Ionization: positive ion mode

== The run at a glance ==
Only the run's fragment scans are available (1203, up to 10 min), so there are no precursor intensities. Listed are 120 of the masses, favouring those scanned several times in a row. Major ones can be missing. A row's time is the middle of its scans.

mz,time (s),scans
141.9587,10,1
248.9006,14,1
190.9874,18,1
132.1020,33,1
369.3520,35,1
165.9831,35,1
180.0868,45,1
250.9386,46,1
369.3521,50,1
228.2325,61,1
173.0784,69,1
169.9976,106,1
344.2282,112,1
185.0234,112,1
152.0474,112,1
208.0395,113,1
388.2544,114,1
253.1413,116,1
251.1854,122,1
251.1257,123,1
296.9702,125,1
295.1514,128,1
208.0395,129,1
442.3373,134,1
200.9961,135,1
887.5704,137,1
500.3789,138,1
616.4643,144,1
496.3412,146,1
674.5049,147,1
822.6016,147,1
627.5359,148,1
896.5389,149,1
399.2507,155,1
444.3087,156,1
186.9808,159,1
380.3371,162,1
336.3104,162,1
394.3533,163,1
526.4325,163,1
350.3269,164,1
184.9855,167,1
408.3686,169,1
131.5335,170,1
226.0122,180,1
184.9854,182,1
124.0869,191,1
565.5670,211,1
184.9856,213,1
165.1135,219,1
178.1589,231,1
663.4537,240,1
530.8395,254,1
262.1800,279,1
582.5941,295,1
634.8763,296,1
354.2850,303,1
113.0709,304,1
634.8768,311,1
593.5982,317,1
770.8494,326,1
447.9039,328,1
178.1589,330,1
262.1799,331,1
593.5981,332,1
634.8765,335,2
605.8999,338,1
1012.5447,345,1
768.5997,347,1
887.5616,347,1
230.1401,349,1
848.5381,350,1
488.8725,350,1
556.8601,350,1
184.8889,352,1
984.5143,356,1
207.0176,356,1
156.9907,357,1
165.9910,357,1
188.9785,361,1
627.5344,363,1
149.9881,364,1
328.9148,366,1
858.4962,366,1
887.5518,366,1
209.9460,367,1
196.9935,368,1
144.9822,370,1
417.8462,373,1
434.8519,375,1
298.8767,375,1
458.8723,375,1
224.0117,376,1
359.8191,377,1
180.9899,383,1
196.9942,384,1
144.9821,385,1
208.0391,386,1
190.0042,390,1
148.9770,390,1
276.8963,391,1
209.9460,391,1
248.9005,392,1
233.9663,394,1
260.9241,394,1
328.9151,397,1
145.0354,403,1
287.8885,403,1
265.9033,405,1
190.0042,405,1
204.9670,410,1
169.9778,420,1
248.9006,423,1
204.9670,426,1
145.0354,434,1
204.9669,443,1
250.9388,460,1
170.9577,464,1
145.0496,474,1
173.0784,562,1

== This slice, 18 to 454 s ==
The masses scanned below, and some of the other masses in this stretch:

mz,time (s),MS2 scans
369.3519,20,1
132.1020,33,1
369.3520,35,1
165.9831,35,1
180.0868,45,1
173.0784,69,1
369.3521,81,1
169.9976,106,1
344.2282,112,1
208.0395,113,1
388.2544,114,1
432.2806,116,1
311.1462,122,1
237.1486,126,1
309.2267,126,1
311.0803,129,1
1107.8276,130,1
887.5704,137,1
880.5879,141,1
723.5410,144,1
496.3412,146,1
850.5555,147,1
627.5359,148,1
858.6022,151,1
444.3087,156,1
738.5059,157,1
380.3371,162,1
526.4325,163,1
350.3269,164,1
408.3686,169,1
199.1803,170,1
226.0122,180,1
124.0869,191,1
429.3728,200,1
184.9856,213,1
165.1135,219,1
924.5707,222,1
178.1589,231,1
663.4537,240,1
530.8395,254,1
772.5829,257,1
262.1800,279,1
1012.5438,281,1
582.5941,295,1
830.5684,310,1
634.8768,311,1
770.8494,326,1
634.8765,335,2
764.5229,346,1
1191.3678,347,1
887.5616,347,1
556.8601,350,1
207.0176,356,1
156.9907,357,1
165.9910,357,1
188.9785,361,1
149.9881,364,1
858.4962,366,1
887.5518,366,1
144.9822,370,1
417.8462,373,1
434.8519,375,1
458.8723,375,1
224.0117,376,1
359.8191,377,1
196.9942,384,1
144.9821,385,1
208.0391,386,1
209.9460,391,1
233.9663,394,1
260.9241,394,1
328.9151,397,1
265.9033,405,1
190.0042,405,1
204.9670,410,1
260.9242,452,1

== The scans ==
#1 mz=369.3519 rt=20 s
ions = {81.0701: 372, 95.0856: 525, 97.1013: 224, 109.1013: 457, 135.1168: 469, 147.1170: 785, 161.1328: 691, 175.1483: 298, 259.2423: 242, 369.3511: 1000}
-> The ion is C27H45+. (p = 1.00). Class: Steroids and steroid derivatives.
Peaks: m/z 81.0701 C6H9+; m/z 95.0856 C7H11+; m/z 97.1013 C7H13+; m/z 109.1013 C8H13+; m/z 135.1168 C10H15+; m/z 147.1170 C11H15+; m/z 161.1328 C12H17+; m/z 175.1483 C13H19+; m/z 259.2423 C19H31+; m/z 369.3511 precursor

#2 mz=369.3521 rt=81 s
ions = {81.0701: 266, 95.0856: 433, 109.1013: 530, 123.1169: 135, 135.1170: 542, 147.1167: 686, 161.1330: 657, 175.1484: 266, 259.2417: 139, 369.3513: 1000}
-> The ion is C27H45+. (p = 1.00). Class: Steroids and steroid derivatives.
Peaks: m/z 81.0701 C6H9+; m/z 95.0856 C7H11+; m/z 109.1013 C8H13+; m/z 123.1169 C9H15+; m/z 135.1170 C10H15+; m/z 147.1167 C11H15+; m/z 161.1330 C12H17+; m/z 175.1484 C13H19+; m/z 259.2417 C19H31+; m/z 369.3513 precursor

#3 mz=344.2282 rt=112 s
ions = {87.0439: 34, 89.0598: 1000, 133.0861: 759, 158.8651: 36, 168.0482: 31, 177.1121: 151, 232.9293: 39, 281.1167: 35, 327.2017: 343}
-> Best structure, with high confidence: heptaethylene glycol, OCCOCCOCCOCCOCCOCCOCCO (C14H30O8, [M+NH4]+). (p = 0.95). Class: Organooxygen compounds.
Peaks: m/z 89.0598 C4H9O2+ (*CCOCCO); m/z 133.0861 C6H13O3+ (*CCOCCOCCO); m/z 177.1121 C8H17O4+ (*CCOCCOCCOCCO); m/z 327.2017 C14H31O8+ (NH3 lost)
Possible structures for C14H30O8 [M+NH4]+ (probability): heptaethylene glycol, OCCOCCOCCOCCOCCOCCOCCO: 95%; something else: 5%

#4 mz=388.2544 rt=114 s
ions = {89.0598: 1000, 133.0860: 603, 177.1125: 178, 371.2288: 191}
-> Octaethylene glycol, OCCOCCOCCOCCOCCOCCOCCOCCO or a close isomer (C16H34O9, [M+NH4]+). (p = 0.93). Class: Organooxygen compounds.
Peaks: m/z 89.0598 C4H9O2+; m/z 133.0860 C6H13O3+; m/z 177.1125 C8H17O4+; m/z 371.2288 C16H35O9+ (NH3 lost)
Possible structures for C16H34O9 [M+NH4]+ (probability): Octaethylene glycol, OCCOCCOCCOCCOCCOCCOCCOCCO: 45%; something else: 55%

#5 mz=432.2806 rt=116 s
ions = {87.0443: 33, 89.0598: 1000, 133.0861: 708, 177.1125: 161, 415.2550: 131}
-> Nonaethylene glycol, OCCOCCOCCOCCOCCOCCOCCOCCOCCO or a close isomer (C18H38O10, [M+NH4]+). (p = 0.94).
Peaks: m/z 89.0598 C4H9O2+; m/z 133.0861 C6H13O3+; m/z 177.1125 C8H17O4+; m/z 415.2550 C18H39O10+ (NH3 lost)
Possible structures for C18H38O10 [M+NH4]+ (probability): Nonaethylene glycol, OCCOCCOCCOCCOCCOCCOCCOCCOCCO: 44%; something else: 56%

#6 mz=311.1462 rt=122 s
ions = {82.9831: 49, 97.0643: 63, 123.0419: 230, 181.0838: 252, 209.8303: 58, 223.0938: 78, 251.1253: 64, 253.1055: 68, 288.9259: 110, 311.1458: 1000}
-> C14H24NaO6+; most likely C14H24O6 as [M+Na]+. No structure assigned. (p = 0.91).
Peaks: m/z 97.0643 C6H9O+; m/z 123.0419 C5H8NaO2+; m/z 181.0838 C8H14NaO3+; m/z 223.0938 C10H16NaO4+ (C4H8O2 lost); m/z 251.1253 C12H20NaO4+ (C2H4O2 lost); m/z 253.1055 C11H18NaO5+ (C3H6O lost); m/z 311.1458 precursor
Possible structures for C14H24O6 [M+Na]+ (probability): CCOC1C(C2COC(C)(C)O2)OC2OC(C)(C)OC21: 23%; CCC1(O)C(C2COC(C)(C)O2)OC2OC(C)(C)OC21: 5%; C=CC(O)(C1COC(C)(C)O1)C(O)C1COC(C)(C)O1: 5%; something else: 67%

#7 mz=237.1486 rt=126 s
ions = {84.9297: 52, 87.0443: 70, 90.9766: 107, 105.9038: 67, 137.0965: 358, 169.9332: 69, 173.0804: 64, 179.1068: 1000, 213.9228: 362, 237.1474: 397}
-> The ion is C14H21O3+. (p = 0.96).
Peaks: m/z 87.0443 C4H7O2+; m/z 137.0965 C9H13O+; m/z 179.1068 C11H15O2+ (C3H6O lost); m/z 237.1474 precursor
Possible structures for C14H20O3 [M+H]+ (probability): 4-(3-acetyl-4-methyl-5-propylfuran-2-yl)butan-2-one, CCCc1oc(CCC(C)=O)c(C(C)=O)c1C: 7%; 4-[5-(4-oxopentan-2-yl)furan-2-yl]pentan-2-one, CC(=O)CC(C)c1ccc(C(C)CC(C)=O)o1: 5%; something else: 88%

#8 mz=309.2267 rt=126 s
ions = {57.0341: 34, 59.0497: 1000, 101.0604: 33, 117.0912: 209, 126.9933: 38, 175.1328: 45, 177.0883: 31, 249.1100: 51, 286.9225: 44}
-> C15H33O6+; most likely C15H32O6 as [M+H]+. No structure assigned. (p = 0.98). Class: Organooxygen compounds.
Peaks: m/z 59.0497 C3H7O+; m/z 117.0912 C6H13O2+; m/z 175.1328 C9H19O3+
Possible structures for C15H32O6 [M+H]+ (probability): PPG (5), CC(O)COC(C)COC(C)COC(C)COC(C)CO: 28%; CC(O)COCC(C)OC(C)COCC(C)OC(C)CO: 8%; CC(O)COC(C)COCC(C)OCC(C)OCC(C)O: 4%; OCCCOCCCOCCCOCCCOCCCO: 3%; something else: 57%

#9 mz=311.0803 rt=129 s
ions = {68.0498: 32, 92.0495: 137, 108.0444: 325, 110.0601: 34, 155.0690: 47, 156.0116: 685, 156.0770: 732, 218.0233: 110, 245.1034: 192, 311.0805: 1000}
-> C12H14N4O4S, seen as [M+H]+. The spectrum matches Sulfadimethoxine, COc1cc(NS(=O)(=O)c2ccc(N)cc2)nc(OC)n1 (MSI level 2). Ambiguous: Sulfadoxine (COc1ncnc(NS(=O)(=O)c2ccc(N)cc2)c1OC) fits too.
Peaks: m/z 92.0495 C6H6N+; m/z 108.0444 C6H6NO+; m/z 110.0601 C6H8NO+; m/z 156.0116 C6H6NO2S+; m/z 156.0770 C6H10N3O2+; m/z 218.0233 C6H8N3O4S+ (C6H7N lost); m/z 245.1034 C12H13N4O2+ (H2O2S lost); m/z 311.0805 precursor

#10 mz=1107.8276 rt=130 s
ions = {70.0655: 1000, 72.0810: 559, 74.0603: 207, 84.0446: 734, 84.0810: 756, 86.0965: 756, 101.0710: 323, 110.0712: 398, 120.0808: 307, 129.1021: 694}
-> No confident formula. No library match.

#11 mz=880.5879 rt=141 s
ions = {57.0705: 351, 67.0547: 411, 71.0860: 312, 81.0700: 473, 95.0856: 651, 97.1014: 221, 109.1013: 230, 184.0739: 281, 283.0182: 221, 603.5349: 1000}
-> The ion is C45H87NO13P+. (p = 0.98).
Peaks: m/z 57.0705 C4H9+; m/z 67.0547 C5H7+; m/z 71.0860 C5H11+; m/z 81.0700 C6H9+; m/z 95.0856 C7H11+; m/z 97.1014 C7H13+; m/z 109.1013 C8H13+; m/z 184.0739 C5H15NO4P+; m/z 603.5349 C39H71O4+

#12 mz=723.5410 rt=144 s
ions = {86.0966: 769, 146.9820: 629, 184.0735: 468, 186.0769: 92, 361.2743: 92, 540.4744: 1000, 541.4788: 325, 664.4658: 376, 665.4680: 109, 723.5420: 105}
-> C39H77N2NaO6P+; most likely C39H77N2O6P as [M+Na]+. No structure assigned. (p = 0.93).
Peaks: m/z 86.0966 C5H12N+; m/z 146.9820 C2H5NaO4P+; m/z 540.4744 C34H63NNaO2+; m/z 664.4658 C36H68NNaO6P+ (C3H9N lost); m/z 723.5420 precursor

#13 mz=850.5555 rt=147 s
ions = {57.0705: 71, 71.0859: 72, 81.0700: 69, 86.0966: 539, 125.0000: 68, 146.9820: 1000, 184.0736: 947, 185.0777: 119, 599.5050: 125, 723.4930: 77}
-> No confident formula. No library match.

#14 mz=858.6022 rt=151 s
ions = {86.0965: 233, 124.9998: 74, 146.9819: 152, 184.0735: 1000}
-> C50H85NO8P+; most likely C50H84NO8P as [M+H]+. No structure assigned. (p = 0.98).
Peaks: m/z 86.0965 C5H12N+; m/z 124.9998 C2H6O4P+; m/z 184.0735 C5H15NO4P+

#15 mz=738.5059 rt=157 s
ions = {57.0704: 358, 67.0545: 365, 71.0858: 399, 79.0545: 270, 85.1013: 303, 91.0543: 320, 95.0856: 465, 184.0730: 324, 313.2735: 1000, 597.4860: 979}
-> The ion is C41H73NO8P+. (p = 1.00).
Peaks: m/z 57.0704 C4H9+; m/z 67.0545 C5H7+; m/z 71.0858 C5H11+; m/z 79.0545 C6H7+; m/z 85.1013 C6H13+; m/z 91.0543 C7H7+; m/z 95.0856 C7H11+; m/z 184.0730 C5H15NO4P+; m/z 313.2735 C19H37O3+

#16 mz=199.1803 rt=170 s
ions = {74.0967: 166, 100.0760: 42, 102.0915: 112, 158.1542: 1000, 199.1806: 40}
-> The ion is C11H23N2O+. (p = 0.99). Class: Organic carbonic acids and derivatives.
Peaks: m/z 74.0967 C4H12N+; m/z 100.0760 C5H10NO+ (C6H13N lost); m/z 102.0915 C5H12NO+ (C6H11N lost); m/z 158.1542 C9H20NO+ (C2H3N lost); m/z 199.1806 precursor

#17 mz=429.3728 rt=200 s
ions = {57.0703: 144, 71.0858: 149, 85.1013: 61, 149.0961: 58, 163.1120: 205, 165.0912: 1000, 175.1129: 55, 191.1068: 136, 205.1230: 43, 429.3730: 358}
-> The ion is C29H49O2+. (p = 0.99). Class: Prenol lipids.
Peaks: m/z 57.0703 C4H9+; m/z 71.0858 C5H11+; m/z 85.1013 C6H13+; m/z 149.0961 C10H13O+; m/z 163.1120 C11H15O+; m/z 165.0912 C10H13O2+; m/z 175.1129 C12H15O+; m/z 191.1068 C12H15O2+; m/z 205.1230 C13H17O2+; m/z 429.3730 precursor

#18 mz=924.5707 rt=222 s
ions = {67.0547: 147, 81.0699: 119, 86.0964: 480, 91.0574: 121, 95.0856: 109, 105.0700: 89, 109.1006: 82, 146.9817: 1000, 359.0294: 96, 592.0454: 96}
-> No confident formula. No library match.

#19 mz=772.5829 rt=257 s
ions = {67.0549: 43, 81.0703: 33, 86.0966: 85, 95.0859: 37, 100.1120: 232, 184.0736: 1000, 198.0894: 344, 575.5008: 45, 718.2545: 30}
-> The ion is C43H83NO8P+. (p = 0.99).
Peaks: m/z 67.0549 C5H7+; m/z 86.0966 C5H12N+; m/z 100.1120 C6H14N+; m/z 184.0736 C5H15NO4P+; m/z 198.0894 C6H17NO4P+

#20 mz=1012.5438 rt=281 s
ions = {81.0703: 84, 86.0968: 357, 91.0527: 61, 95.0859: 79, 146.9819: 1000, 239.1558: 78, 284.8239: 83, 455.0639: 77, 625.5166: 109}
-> No confident formula. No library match.

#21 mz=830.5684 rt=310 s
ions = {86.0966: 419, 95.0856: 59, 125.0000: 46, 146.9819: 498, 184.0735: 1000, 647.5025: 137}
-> The ion is C46H82NNaO8P+. (p = 0.92).
Peaks: m/z 86.0966 C5H12N+; m/z 95.0856 C7H11+; m/z 146.9819 C2H5NaO4P+

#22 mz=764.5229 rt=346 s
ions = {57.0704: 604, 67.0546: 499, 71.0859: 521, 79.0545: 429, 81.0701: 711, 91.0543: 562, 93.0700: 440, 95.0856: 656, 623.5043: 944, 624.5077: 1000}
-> The ion is C43H75NO8P+. (p = 1.00). Class: Glycerophospholipids.
Peaks: m/z 57.0704 C4H9+; m/z 67.0546 C5H7+; m/z 71.0859 C5H11+; m/z 79.0545 C6H7+; m/z 81.0701 C6H9+; m/z 91.0543 C7H7+; m/z 93.0700 C7H9+; m/z 95.0856 C7H11+; m/z 623.5043 C41H67O4+

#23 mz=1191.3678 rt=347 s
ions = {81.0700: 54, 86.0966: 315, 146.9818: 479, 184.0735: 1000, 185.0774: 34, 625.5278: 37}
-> No confident formula. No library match.

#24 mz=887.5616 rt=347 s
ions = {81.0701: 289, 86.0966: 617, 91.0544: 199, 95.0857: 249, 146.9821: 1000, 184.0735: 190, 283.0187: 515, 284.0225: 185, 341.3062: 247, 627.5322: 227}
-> No confident formula. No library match.

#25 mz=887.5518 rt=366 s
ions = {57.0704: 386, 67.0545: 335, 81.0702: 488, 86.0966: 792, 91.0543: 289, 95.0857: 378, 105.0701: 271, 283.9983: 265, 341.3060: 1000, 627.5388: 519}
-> No confident formula. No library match.

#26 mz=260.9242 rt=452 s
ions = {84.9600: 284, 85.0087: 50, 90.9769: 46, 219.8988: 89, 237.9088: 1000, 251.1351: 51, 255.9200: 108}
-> Reads as inorganic or metal-containing ion. (p = 0.80)

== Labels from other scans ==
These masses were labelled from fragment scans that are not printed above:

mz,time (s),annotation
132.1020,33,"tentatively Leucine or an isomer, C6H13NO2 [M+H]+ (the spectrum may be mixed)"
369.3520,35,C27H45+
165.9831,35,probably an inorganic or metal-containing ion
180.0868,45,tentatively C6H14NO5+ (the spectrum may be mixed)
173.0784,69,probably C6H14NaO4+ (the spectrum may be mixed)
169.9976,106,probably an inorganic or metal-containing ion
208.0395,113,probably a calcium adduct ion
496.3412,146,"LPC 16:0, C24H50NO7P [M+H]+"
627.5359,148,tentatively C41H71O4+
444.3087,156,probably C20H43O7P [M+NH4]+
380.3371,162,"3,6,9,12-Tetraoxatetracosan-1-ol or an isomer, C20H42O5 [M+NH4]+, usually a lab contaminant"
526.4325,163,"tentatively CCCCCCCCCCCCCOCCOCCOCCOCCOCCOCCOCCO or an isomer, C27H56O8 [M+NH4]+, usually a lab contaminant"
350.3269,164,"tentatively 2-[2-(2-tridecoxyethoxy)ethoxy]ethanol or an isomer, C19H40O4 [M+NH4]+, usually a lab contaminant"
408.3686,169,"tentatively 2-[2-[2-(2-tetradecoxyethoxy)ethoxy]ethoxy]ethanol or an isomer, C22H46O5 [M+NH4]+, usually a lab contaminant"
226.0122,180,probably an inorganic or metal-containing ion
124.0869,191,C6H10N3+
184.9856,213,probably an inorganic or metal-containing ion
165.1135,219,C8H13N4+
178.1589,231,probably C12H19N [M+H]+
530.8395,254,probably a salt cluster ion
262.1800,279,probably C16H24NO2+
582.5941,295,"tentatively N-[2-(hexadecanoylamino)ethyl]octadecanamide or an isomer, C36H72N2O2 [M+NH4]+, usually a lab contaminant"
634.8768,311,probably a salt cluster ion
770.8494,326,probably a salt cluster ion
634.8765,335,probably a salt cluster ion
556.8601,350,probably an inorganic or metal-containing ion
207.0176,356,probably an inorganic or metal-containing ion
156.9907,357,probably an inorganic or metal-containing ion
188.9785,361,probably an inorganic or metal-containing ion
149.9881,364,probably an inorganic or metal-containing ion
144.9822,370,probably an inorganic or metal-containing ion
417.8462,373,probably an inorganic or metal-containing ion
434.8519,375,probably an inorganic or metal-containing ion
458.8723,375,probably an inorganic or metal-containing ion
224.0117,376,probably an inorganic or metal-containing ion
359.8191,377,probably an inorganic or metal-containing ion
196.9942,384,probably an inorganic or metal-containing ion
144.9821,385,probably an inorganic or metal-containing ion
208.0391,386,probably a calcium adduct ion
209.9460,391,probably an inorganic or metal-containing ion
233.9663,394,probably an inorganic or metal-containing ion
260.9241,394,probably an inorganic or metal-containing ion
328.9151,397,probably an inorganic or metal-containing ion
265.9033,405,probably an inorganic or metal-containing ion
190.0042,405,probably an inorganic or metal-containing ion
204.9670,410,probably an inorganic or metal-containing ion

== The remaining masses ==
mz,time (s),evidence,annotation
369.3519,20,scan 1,C27H45+
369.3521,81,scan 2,C27H45+
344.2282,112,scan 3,"heptaethylene glycol, C14H30O8 [M+NH4]+, usually a lab contaminant"
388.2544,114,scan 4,"Octaethylene glycol or an isomer, C16H34O9 [M+NH4]+, usually a lab contaminant"
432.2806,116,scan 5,"Nonaethylene glycol or an isomer, C18H38O10 [M+NH4]+, usually a lab contaminant"
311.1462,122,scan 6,probably C14H24O6 [M+Na]+
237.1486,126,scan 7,C14H21O3+
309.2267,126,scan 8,probably C15H32O6 [M+H]+
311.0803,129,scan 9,"putatively Sulfadimethoxine or an isomer, C12H14N4O4S [M+H]+, often an added standard"
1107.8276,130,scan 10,unknown
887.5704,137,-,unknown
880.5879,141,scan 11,C45H87NO13P+
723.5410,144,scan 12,probably C39H77N2O6P [M+Na]+
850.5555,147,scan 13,unknown
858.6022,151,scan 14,probably C50H84NO8P [M+H]+
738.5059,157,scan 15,C41H73NO8P+
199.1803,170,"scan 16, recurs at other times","C11H23N2O+ (perhaps background, or a peak's tail)"
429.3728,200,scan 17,C29H49O2+
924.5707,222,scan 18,unknown
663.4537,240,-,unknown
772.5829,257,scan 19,C43H83NO8P+
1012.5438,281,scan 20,unknown
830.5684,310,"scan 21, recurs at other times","C46H82NNaO8P+ (perhaps background, or a peak's tail)"
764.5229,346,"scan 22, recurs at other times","C43H75NO8P+ (perhaps background, or a peak's tail)"
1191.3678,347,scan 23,unknown
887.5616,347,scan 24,unknown
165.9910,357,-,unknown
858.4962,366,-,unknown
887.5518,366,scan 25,unknown
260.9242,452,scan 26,probably an inorganic or metal-containing ion